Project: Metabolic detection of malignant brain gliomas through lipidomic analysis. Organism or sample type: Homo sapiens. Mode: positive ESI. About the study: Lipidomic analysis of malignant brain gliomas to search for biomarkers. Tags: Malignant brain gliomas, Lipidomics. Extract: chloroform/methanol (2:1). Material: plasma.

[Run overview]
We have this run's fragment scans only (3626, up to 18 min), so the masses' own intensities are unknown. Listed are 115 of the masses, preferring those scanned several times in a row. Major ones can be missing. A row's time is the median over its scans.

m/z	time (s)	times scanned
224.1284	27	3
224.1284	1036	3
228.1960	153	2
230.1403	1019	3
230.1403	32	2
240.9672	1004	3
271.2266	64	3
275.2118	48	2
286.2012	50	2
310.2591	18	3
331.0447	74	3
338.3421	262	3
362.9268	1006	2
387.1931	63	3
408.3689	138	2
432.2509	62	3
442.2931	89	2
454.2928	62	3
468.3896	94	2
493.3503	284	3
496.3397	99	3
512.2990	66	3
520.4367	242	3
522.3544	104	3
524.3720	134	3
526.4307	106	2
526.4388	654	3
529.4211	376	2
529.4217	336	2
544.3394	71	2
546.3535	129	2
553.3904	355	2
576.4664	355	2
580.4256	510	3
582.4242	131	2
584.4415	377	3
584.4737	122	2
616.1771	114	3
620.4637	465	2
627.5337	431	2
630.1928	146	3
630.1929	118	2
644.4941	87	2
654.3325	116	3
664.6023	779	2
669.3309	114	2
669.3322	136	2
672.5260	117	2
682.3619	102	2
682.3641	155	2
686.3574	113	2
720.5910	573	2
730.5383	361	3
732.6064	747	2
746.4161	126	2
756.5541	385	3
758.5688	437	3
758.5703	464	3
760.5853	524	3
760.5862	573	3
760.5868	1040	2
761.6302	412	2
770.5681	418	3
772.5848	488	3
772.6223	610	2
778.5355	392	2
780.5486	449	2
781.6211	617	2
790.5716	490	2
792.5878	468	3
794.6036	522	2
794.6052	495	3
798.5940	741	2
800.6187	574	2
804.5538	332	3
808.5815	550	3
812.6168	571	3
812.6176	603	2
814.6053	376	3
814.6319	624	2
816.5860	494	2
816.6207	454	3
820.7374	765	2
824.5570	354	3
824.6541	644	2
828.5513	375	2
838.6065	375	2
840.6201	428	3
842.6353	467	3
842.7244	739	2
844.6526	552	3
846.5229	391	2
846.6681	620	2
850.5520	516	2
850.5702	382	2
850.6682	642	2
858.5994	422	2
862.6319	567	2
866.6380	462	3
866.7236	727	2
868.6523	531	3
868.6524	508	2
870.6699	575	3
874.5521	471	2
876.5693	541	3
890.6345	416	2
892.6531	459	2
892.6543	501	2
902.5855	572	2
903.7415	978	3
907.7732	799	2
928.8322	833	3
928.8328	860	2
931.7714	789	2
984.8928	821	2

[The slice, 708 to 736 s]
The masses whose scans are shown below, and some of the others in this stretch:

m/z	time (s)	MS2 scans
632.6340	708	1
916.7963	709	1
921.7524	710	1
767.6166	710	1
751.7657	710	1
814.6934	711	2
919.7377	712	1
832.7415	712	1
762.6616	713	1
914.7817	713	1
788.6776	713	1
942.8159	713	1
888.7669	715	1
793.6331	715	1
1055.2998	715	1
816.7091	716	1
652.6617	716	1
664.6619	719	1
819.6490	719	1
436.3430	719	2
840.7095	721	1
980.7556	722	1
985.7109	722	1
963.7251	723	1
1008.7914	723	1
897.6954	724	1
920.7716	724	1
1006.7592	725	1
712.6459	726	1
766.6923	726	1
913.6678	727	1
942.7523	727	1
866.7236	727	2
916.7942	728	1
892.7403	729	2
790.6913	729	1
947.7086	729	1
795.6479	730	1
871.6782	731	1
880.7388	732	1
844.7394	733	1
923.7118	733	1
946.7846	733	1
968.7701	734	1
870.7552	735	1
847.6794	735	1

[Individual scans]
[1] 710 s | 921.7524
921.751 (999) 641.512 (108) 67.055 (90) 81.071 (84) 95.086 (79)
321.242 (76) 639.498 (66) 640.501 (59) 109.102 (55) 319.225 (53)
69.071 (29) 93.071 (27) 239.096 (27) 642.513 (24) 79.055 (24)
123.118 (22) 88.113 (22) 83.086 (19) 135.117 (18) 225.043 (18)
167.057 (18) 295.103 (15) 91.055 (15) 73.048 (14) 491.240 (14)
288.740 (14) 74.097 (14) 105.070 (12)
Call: Tentative composition C57H102NaO7+.
Assigned peaks: m/z 921.751 C57H102NaO7+ precursor | m/z 641.512 C39H70NaO5+ | m/z 321.242 C18H34NaO3+ | m/z 319.225 C18H32NaO3+ | m/z 135.117 C10H15+ | m/z 123.118 C9H15+ | m/z 109.102 C8H13+ | m/z 105.070 C8H9+ | m/z 95.086 C7H11+ | m/z 93.071 C7H9+ | m/z 91.055 C7H7+ | m/z 83.086 C6H11+ | m/z 81.071 C6H9+ | m/z 79.055 C6H7+ | m/z 69.071 C5H9+ | m/z 67.055 C5H7+

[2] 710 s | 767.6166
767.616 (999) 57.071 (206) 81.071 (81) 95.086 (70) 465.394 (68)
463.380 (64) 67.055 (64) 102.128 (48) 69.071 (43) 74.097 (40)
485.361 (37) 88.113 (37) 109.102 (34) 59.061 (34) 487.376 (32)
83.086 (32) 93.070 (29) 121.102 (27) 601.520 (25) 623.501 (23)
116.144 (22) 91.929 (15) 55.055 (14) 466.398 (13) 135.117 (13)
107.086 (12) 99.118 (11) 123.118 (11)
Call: Likely formula C47H84O6 ([M+Na]+, ion C47H84NaO6+). Class: Glycerolipids. This scan alone may not settle the call.
Assigned peaks: m/z 767.616 C47H84NaO6+ precursor | m/z 623.501 C39H68NaO4+ | m/z 487.376 C29H52NaO4+ | m/z 485.361 C29H50NaO4+ | m/z 135.117 C10H15+ | m/z 123.118 C9H15+ | m/z 121.102 C9H13+ | m/z 109.102 C8H13+ | m/z 107.086 C8H11+ | m/z 99.118 C7H15+ | m/z 95.086 C7H11+ | m/z 93.070 C7H9+ | m/z 83.086 C6H11+ | m/z 81.071 C6H9+ | m/z 69.071 C5H9+ | m/z 67.055 C5H7+ | m/z 57.071 C4H9+ | m/z 55.055 C4H7+

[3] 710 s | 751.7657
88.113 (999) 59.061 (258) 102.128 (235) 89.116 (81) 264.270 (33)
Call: Likely formula C48H95NO3 ([M+NH4]+, ion C48H99N2O3+).
Assigned peaks: m/z 102.128 C6H16N+ | m/z 88.113 C5H14N+ | m/z 59.061 C2H7N2+

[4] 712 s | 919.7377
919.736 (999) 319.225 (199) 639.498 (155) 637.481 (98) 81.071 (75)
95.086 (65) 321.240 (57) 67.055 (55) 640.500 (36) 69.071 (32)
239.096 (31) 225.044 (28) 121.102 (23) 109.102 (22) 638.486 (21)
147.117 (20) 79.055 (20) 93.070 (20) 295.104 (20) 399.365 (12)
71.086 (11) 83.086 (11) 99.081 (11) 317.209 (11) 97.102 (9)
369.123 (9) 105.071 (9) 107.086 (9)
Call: Likely formula C57H100O7 ([M+Na]+, ion C57H100NaO7+).
Assigned peaks: m/z 919.736 C57H100NaO7+ precursor | m/z 637.481 C39H66NaO5+ | m/z 399.365 C28H47O+ | m/z 321.240 C18H34NaO3+ | m/z 319.225 C18H32NaO3+ | m/z 317.209 C18H30NaO3+ | m/z 147.117 C11H15+ | m/z 121.102 C9H13+ | m/z 109.102 C8H13+ | m/z 107.086 C8H11+ | m/z 105.071 C8H9+ | m/z 99.081 C6H11O+ | m/z 97.102 C7H13+ | m/z 95.086 C7H11+ | m/z 93.070 C7H9+ | m/z 83.086 C6H11+ | m/z 81.071 C6H9+ | m/z 79.055 C6H7+ | m/z 71.086 C5H11+ | m/z 69.071 C5H9+ | m/z 67.055 C5H7+

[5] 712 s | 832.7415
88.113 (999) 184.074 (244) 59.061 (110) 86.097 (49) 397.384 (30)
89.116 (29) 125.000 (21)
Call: Ion formula C52H98NO6+; adduct and structure open. Class: Glycerolipids.

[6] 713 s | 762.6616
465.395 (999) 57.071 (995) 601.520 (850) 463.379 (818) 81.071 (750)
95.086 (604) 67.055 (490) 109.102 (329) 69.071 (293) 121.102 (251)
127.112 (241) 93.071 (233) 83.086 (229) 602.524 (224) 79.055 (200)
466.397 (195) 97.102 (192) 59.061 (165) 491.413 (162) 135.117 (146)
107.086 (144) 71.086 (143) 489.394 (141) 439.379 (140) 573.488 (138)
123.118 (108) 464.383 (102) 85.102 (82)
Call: Comes out with scan 2, and the two masses fit one molecule, C47H84O6, as [M+Na]+ there and [M+NH4]+ here. triacylglycerol; TG 44:3; C47H84O6; [M+NH4]+.
Assigned peaks: m/z 601.520 C39H69O4+ | m/z 573.488 C37H65O4+ | m/z 491.413 C31H55O4+ | m/z 489.394 C31H53O4+ | m/z 465.395 C29H53O4+ | m/z 463.379 C29H51O4+ | m/z 439.379 C27H51O4+ | m/z 135.117 C10H15+ | m/z 127.112 C8H15O+ | m/z 123.118 C9H15+ | m/z 121.102 C9H13+ | m/z 109.102 C8H13+ | m/z 107.086 C8H11+ | m/z 97.102 C7H13+ | m/z 95.086 C7H11+ | m/z 93.071 C7H9+ | m/z 85.102 C6H13+ | m/z 83.086 C6H11+ | m/z 81.071 C6H9+ | m/z 79.055 C6H7+ | m/z 71.086 C5H11+ | m/z 69.071 C5H9+ | m/z 67.055 C5H7+ | m/z 57.071 C4H9+

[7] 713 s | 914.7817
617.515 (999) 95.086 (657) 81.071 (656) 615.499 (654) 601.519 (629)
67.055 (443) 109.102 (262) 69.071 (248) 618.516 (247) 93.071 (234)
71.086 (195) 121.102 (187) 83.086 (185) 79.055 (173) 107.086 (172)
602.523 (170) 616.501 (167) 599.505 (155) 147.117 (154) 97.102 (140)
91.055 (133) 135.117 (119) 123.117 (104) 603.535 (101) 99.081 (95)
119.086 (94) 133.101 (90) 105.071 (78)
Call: Appears at about the same time as scan 4, and the two masses fit one molecule, C57H100O7, as [M+Na]+ there and [M+NH4]+ here. That would make the ion C57H104NO7+.
Assigned peaks: m/z 617.515 C39H69O5+ | m/z 615.499 C39H67O5+ | m/z 603.535 C39H71O4+ | m/z 601.519 C39H69O4+ | m/z 599.505 C39H67O4+ | m/z 147.117 C11H15+ | m/z 135.117 C10H15+ | m/z 133.101 C10H13+ | m/z 123.117 C9H15+ | m/z 121.102 C9H13+ | m/z 119.086 C9H11+ | m/z 109.102 C8H13+ | m/z 107.086 C8H11+ | m/z 105.071 C8H9+ | m/z 99.081 C6H11O+ | m/z 97.102 C7H13+ | m/z 95.086 C7H11+ | m/z 93.071 C7H9+ | m/z 91.055 C7H7+ | m/z 83.086 C6H11+ | m/z 81.071 C6H9+ | m/z 79.055 C6H7+ | m/z 71.086 C5H11+ | m/z 69.071 C5H9+ | m/z 67.055 C5H7+

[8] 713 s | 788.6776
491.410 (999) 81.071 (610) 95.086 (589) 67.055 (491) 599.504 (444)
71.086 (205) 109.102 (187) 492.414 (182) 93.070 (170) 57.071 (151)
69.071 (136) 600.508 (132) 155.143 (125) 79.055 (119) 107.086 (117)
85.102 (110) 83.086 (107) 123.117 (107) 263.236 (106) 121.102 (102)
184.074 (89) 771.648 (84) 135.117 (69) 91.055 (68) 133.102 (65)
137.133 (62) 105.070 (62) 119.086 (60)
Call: Lipid: TG 46:4 (C49H86O6, [M+NH4]+).
Assigned peaks: m/z 599.504 C39H67O4+ | m/z 491.410 C31H55O4+ | m/z 155.143 C10H19O+ | m/z 137.133 C10H17+ | m/z 135.117 C10H15+ | m/z 133.102 C10H13+ | m/z 123.117 C9H15+ | m/z 121.102 C9H13+ | m/z 119.086 C9H11+ | m/z 109.102 C8H13+ | m/z 107.086 C8H11+ | m/z 105.070 C8H9+ | m/z 95.086 C7H11+ | m/z 93.070 C7H9+ | m/z 91.055 C7H7+ | m/z 85.102 C6H13+ | m/z 83.086 C6H11+ | m/z 81.071 C6H9+ | m/z 79.055 C6H7+ | m/z 71.086 C5H11+ | m/z 69.071 C5H9+ | m/z 67.055 C5H7+ | m/z 57.071 C4H9+

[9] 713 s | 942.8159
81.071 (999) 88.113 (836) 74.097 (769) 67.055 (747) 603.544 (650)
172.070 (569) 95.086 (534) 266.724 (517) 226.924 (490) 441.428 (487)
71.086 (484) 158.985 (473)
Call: Tentative composition C59H108NO7+. This scan alone may not settle the call.
Assigned peaks: m/z 95.086 C7H11+ | m/z 81.071 C6H9+ | m/z 71.086 C5H11+ | m/z 67.055 C5H7+

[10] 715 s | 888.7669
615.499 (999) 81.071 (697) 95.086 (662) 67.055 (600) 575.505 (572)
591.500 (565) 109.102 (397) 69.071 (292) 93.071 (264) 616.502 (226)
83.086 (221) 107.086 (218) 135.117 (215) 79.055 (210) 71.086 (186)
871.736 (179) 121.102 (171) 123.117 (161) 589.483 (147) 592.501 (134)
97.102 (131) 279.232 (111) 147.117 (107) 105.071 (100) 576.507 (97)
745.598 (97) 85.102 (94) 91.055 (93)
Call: Tentative composition C55H102NO7+.
Assigned peaks: m/z 745.598 C46H81O7+ | m/z 615.499 C39H67O5+ | m/z 591.500 C37H67O5+ | m/z 589.483 C37H65O5+ | m/z 575.505 C37H67O4+ | m/z 279.232 C18H31O2+ | m/z 147.117 C11H15+ | m/z 135.117 C10H15+ | m/z 123.117 C9H15+ | m/z 121.102 C9H13+ | m/z 109.102 C8H13+ | m/z 107.086 C8H11+ | m/z 105.071 C8H9+ | m/z 97.102 C7H13+ | m/z 95.086 C7H11+ | m/z 93.071 C7H9+ | m/z 91.055 C7H7+ | m/z 85.102 C6H13+ | m/z 83.086 C6H11+ | m/z 81.071 C6H9+ | m/z 79.055 C6H7+ | m/z 71.086 C5H11+ | m/z 69.071 C5H9+ | m/z 67.055 C5H7+

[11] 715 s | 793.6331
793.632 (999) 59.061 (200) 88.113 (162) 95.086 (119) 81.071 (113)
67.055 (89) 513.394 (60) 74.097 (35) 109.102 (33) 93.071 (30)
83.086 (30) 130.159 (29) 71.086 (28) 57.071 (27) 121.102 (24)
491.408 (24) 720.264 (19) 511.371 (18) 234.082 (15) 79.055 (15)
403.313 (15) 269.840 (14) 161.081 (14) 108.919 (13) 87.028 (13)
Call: Appears at about the same time as scan 8, and together they fit one molecule, C49H86O6, as [M+NH4]+ there and [M+Na]+ here. That would make the ion C49H86NaO6+.
Assigned peaks: m/z 793.632 C49H86NaO6+ precursor | m/z 491.408 C29H56NaO4+ | m/z 161.081 C7H13O4+ | m/z 121.102 C9H13+ | m/z 109.102 C8H13+ | m/z 95.086 C7H11+ | m/z 93.071 C7H9+ | m/z 83.086 C6H11+ | m/z 81.071 C6H9+ | m/z 79.055 C6H7+ | m/z 71.086 C5H11+ | m/z 67.055 C5H7+ | m/z 57.071 C4H9+

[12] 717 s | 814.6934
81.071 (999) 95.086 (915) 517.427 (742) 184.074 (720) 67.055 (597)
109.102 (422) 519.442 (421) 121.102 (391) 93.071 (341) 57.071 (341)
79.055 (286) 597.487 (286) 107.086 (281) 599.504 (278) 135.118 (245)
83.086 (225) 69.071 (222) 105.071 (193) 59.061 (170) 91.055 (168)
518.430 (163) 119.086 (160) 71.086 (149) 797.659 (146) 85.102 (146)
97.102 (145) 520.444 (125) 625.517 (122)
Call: [M+NH4]+ of TG 48:5, C51H88O6 (rule-based lipid annotation).
Assigned peaks: m/z 599.504 C39H67O4+ | m/z 519.442 C33H59O4+ | m/z 517.427 C33H57O4+ | m/z 135.118 C10H15+ | m/z 121.102 C9H13+ | m/z 119.086 C9H11+ | m/z 109.102 C8H13+ | m/z 107.086 C8H11+ | m/z 105.071 C8H9+ | m/z 97.102 C7H13+ | m/z 95.086 C7H11+ | m/z 93.071 C7H9+ | m/z 91.055 C7H7+ | m/z 85.102 C6H13+ | m/z 83.086 C6H11+ | m/z 81.071 C6H9+ | m/z 79.055 C6H7+ | m/z 71.086 C5H11+ | m/z 69.071 C5H9+ | m/z 67.055 C5H7+ | m/z 57.071 C4H9+

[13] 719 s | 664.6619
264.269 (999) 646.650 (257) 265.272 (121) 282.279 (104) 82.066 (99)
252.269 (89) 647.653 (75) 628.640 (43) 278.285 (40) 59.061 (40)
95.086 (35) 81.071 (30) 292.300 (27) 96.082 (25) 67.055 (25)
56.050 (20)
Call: Lipid: Cer 18:1;O2/25:0 (C43H85NO3, [M+H]+). Double-bond positions are not determined.
Assigned peaks: m/z 646.650 C43H84NO2+ (loss of H2O) | m/z 628.640 C43H82NO+ (loss of 2 H2O) | m/z 282.279 C18H36NO+ | m/z 278.285 C19H36N+ | m/z 264.269 C18H34N+ | m/z 252.269 C17H34N+ | m/z 82.066 C5H8N+

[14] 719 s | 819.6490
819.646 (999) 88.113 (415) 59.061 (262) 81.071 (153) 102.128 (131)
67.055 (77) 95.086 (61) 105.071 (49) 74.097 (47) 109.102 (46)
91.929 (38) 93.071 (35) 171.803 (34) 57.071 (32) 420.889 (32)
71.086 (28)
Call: Ion formula C51H88NaO6+; adduct and structure open. This ion alone may not settle the call.

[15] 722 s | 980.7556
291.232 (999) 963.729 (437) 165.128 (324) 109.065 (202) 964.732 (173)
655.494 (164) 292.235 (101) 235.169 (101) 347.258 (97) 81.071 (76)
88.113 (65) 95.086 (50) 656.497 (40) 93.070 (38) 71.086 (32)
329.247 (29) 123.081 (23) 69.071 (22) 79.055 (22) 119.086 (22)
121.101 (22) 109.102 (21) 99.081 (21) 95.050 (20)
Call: Likely formula C60H98O9 ([M+NH4]+, ion C60H102NO9+).
Possible structures for C60H98O9 [M+NH4]+ (probability): 15% CCCCCc1cc(C)c(CCCCCCCCC(=O)OCC(COC(=O)CCCCCCCCc2oc(CCCCC)cc2C)OC(=O)CCCCCCCCc2oc(CCCCC)cc2C)o1 (in silico) | 85% not listed
Assigned peaks: m/z 963.729 C60H99O9+ (loss of NH3) | m/z 655.494 C41H67O6+ | m/z 347.258 C22H35O3+ | m/z 291.232 C19H31O2+ | m/z 235.169 C15H23O2+ | m/z 165.128 C11H17O+ | m/z 109.065 C7H9O+ | m/z 95.086 C7H11+ | m/z 81.071 C6H9+

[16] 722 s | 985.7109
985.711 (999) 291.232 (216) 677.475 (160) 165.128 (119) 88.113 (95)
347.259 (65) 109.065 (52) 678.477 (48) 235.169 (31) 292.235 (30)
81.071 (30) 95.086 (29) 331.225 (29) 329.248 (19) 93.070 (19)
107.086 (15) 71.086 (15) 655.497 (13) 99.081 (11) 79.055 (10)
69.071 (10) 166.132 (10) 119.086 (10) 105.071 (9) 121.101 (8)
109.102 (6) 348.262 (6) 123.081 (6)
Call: Elutes with scan 15, and together they fit one molecule, C60H98O9, as [M+NH4]+ there and [M+Na]+ here. That would make the ion C60H98NaO9+.
Assigned peaks: m/z 985.711 C60H98NaO9+ precursor | m/z 677.475 C41H66NaO6+ | m/z 331.225 C19H32NaO3+ | m/z 165.128 C11H17O+ | m/z 119.086 C9H11+ | m/z 109.065 C7H9O+ | m/z 107.086 C8H11+ | m/z 105.071 C8H9+ | m/z 99.081 C6H11O+ | m/z 95.086 C7H11+ | m/z 93.070 C7H9+ | m/z 81.071 C6H9+ | m/z 79.055 C6H7+ | m/z 71.086 C5H11+ | m/z 69.071 C5H9+

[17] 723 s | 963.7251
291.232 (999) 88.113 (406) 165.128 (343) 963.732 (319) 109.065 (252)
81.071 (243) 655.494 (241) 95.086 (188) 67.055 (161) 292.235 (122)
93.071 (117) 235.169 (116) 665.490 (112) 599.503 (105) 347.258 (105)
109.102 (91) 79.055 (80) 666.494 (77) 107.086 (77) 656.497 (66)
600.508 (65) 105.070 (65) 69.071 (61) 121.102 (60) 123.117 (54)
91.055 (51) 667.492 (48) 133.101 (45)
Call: By mass alone: 123.117 C9H15+, 121.102 C9H13+, 109.102 C8H13+, 109.065 C7H9O+, 107.086 C8H11+, 105.070 C8H9+, 95.086 C7H11+, 93.071 C7H9+, 91.055 C7H7+, 88.113 C5H14N+, 81.071 C6H9+, 79.055 C6H7+, 69.071 C5H9+, 67.055 C5H7+.

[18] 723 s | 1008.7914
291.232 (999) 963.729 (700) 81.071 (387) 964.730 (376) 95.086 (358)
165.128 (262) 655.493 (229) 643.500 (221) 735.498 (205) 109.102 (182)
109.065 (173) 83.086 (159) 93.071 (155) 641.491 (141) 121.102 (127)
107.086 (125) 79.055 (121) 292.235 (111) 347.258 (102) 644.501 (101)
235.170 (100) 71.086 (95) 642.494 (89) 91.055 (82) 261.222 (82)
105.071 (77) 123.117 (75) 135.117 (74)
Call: By mass alone: 135.117 C10H15+, 123.117 C9H15+, 121.102 C9H13+, 109.102 C8H13+, 109.065 C7H9O+, 107.086 C8H11+, 105.071 C8H9+, 95.086 C7H11+, 93.071 C7H9+, 91.055 C7H7+, 83.086 C6H11+, 81.071 C6H9+, 79.055 C6H7+, 71.086 C5H11+.

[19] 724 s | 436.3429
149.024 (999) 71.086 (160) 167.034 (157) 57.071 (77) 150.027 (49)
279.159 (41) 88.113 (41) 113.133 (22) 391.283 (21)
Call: Likely formula C26H42O4 ([M+NH4]+, ion C26H46NO4+). Class: Benzene and substituted derivatives.
Possible structures for C26H42O4 [M+NH4]+ (probability): 11% Dinonyl phthalate, CCCCCCCCCOC(=O)c1ccccc1C(=O)OCCCCCCCCC | 5% Octyl decyl phthalate, CCCCCCCCCCOC(=O)c1ccccc1C(=O)OCCCCCCCC | 4% 1-O-heptyl 2-O-undecyl benzene-1,2-dicarboxylate, CCCCCCCCCCCOC(=O)c1ccccc1C(=O)OCCCCCCC | 3% bis(2-ethylheptyl) benzene-1,2-dicarboxylate, CCCCCC(CC)COC(=O)c1ccccc1C(=O)OCC(CC)CCCCC | 77% not listed
Assigned peaks: m/z 167.034 C8H7O4+ | m/z 149.024 C8H5O3+ | m/z 71.086 C5H11+ | m/z 57.071 C4H9+

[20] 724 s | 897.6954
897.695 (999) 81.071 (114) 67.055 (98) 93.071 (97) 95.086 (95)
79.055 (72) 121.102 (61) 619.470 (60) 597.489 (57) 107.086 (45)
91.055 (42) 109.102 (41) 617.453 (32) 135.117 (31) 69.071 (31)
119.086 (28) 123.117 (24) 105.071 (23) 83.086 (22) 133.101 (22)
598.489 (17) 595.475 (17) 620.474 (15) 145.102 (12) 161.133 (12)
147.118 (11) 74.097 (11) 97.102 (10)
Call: Likely formula C57H94O6 ([M+Na]+, ion C57H94NaO6+). Class: Glycerolipids.
Assigned peaks: m/z 897.695 C57H94NaO6+ precursor | m/z 619.470 C39H64NaO4+ | m/z 161.133 C12H17+ | m/z 147.118 C11H15+ | m/z 145.102 C11H13+ | m/z 135.117 C10H15+ | m/z 133.101 C10H13+ | m/z 123.117 C9H15+ | m/z 121.102 C9H13+ | m/z 119.086 C9H11+ | m/z 109.102 C8H13+ | m/z 107.086 C8H11+ | m/z 105.071 C8H9+ | m/z 97.102 C7H13+ | m/z 95.086 C7H11+ | m/z 93.071 C7H9+ | m/z 91.055 C7H7+ | m/z 83.086 C6H11+ | m/z 81.071 C6H9+ | m/z 79.055 C6H7+ | m/z 69.071 C5H9+ | m/z 67.055 C5H7+

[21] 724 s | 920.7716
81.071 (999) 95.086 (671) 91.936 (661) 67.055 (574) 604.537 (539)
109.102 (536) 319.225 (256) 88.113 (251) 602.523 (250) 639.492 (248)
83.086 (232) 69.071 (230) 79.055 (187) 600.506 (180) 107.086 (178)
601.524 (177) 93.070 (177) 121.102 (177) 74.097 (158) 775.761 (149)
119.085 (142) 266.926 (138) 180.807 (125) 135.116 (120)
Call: Tentative composition C59H102NO6+.
Assigned peaks: m/z 639.492 C40H65NO5+• | m/z 601.524 C39H69O4+ | m/z 121.102 C9H13+ | m/z 119.085 C9H11+ | m/z 109.102 C8H13+ | m/z 107.086 C8H11+ | m/z 95.086 C7H11+ | m/z 93.070 C7H9+ | m/z 83.086 C6H11+ | m/z 81.071 C6H9+ | m/z 79.055 C6H7+ | m/z 69.071 C5H9+ | m/z 67.055 C5H7+

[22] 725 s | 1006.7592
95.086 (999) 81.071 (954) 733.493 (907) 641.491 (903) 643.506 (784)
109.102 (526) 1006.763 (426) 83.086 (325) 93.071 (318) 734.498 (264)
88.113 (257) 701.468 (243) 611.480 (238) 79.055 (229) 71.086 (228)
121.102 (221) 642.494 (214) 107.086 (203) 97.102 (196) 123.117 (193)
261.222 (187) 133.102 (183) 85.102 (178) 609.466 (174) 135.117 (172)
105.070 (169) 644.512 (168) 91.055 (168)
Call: By mass alone: 135.117 C10H15+, 133.102 C10H13+, 123.117 C9H15+, 121.102 C9H13+, 109.102 C8H13+, 107.086 C8H11+, 105.070 C8H9+, 97.102 C7H13+, 95.086 C7H11+, 93.071 C7H9+, 91.055 C7H7+, 88.113 C5H14N+, 85.102 C6H13+, 83.086 C6H11+, 81.071 C6H9+, 79.055 C6H7+, 71.086 C5H11+.

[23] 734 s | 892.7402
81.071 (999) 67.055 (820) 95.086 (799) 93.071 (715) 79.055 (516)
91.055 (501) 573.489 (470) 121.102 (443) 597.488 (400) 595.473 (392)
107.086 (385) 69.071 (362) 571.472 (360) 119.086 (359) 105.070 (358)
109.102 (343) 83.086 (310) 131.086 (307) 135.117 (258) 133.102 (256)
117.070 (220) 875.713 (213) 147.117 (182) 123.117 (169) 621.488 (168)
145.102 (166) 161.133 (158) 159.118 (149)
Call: Appears at about the same time as scan 20, and together they fit one molecule, C57H94O6, as [M+Na]+ there and [M+NH4]+ here. triacylglycerol; TG 54:8; C57H94O6; [M+NH4]+.
Assigned peaks: m/z 875.713 C57H95O6+ (loss of NH3) | m/z 621.488 C41H65O4+ | m/z 597.488 C39H65O4+ | m/z 595.473 C39H63O4+ | m/z 573.489 C37H65O4+ | m/z 571.472 C37H63O4+ | m/z 161.133 C12H17+ | m/z 159.118 C12H15+ | m/z 147.117 C11H15+ | m/z 145.102 C11H13+ | m/z 135.117 C10H15+ | m/z 133.102 C10H13+ | m/z 131.086 C10H11+ | m/z 123.117 C9H15+ | m/z 121.102 C9H13+ | m/z 119.086 C9H11+ | m/z 117.070 C9H9+ | m/z 109.102 C8H13+ | m/z 107.086 C8H11+ | m/z 105.070 C8H9+ | m/z 95.086 C7H11+ | m/z 93.071 C7H9+ | m/z 91.055 C7H7+ | m/z 83.086 C6H11+ | m/z 81.071 C6H9+ | m/z 79.055 C6H7+ | m/z 69.071 C5H9+ | m/z 67.055 C5H7+

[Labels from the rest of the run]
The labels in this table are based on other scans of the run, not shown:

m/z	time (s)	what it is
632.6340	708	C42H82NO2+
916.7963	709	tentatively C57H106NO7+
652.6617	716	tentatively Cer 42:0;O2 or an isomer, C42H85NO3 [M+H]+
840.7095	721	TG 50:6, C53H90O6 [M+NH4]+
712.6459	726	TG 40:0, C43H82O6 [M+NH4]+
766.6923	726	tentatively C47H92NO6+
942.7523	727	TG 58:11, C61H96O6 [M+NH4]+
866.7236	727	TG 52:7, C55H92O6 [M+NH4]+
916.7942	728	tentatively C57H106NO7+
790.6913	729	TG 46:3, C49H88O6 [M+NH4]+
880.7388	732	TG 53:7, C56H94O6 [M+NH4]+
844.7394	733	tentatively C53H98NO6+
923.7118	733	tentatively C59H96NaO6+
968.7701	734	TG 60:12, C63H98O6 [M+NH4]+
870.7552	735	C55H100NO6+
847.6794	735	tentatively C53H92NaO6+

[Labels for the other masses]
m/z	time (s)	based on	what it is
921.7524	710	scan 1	tentatively C57H102NaO7+
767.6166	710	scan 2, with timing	probably [M+Na]+ of the molecule that gives 762.6616 (TG 44:3)
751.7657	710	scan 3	probably C48H95NO3 [M+NH4]+
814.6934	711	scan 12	TG 48:5, C51H88O6 [M+NH4]+
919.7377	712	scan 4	probably C57H100O7 [M+Na]+
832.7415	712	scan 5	C52H98NO6+
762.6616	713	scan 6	TG 44:3, C47H84O6 [M+NH4]+
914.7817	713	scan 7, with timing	probably [M+NH4]+ of the molecule that gives 919.7377 (C57H100O7)
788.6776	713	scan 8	TG 46:4, C49H86O6 [M+NH4]+
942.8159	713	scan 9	tentatively C59H108NO7+
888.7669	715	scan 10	tentatively C55H102NO7+
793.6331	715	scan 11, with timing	probably [M+Na]+ of the molecule that gives 788.6776 (TG 46:4)
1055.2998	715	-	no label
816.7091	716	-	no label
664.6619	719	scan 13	Cer 18:1;O2/25:0, C43H85NO3 [M+H]+
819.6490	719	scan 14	probably C51H88NaO6+
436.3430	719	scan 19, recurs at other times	probably C26H42O4 [M+NH4]+ (perhaps background, or a peak's tail)
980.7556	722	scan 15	probably C60H98O9 [M+NH4]+
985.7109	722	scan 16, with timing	probably [M+Na]+ of the molecule that gives 980.7556 (C60H98O9)
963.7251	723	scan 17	no label
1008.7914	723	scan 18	no label
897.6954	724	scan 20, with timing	probably [M+Na]+ of the molecule that gives 892.7403 (TG 54:8)
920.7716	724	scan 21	tentatively C59H102NO6+
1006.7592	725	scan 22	no label
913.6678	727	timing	probably [M+K]+ of the molecule that gives 892.7403 (TG 54:8)
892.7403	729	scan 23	TG 54:8, C57H94O6 [M+NH4]+
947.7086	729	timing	probably [M+Na]+ of the molecule that gives 942.7523 (TG 58:11)
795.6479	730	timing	probably [M+Na]+ of the molecule that gives 790.6913 (TG 46:3)
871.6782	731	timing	probably [M+Na]+ of the molecule that gives 866.7236 (TG 52:7)
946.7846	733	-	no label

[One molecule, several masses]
- At 712 s, 2 masses probably come from one molecule, C57H100O7: 919.7377 [M+Na]+ and 914.7817 [M+NH4]+.
- At 713 s, 2 masses probably come from one molecule, TG 44:3 (C47H84O6): 762.6616 [M+NH4]+ and 767.6166 [M+Na]+.
- At 713 s, 2 masses probably come from one molecule, TG 46:4 (C49H86O6): 788.6776 [M+NH4]+ and 793.6331 [M+Na]+.
- At 722 s, 2 masses probably come from one molecule, C60H98O9: 980.7556 [M+NH4]+ and 985.7109 [M+Na]+.
- At 727 s, 2 masses probably come from one molecule, TG 58:11 (C61H96O6): 942.7523 [M+NH4]+ and 947.7086 [M+Na]+.
- At 727 s, 2 masses probably come from one molecule, TG 52:7 (C55H92O6): 866.7236 [M+NH4]+ and 871.6782 [M+Na]+.
- At 729 s, 3 masses probably come from one molecule, TG 54:8 (C57H94O6): 892.7403 [M+NH4]+, 897.6954 [M+Na]+ and 913.6678 [M+K]+.
- At 729 s, 2 masses probably come from one molecule, TG 46:3 (C49H88O6): 790.6913 [M+NH4]+ and 795.6479 [M+Na]+.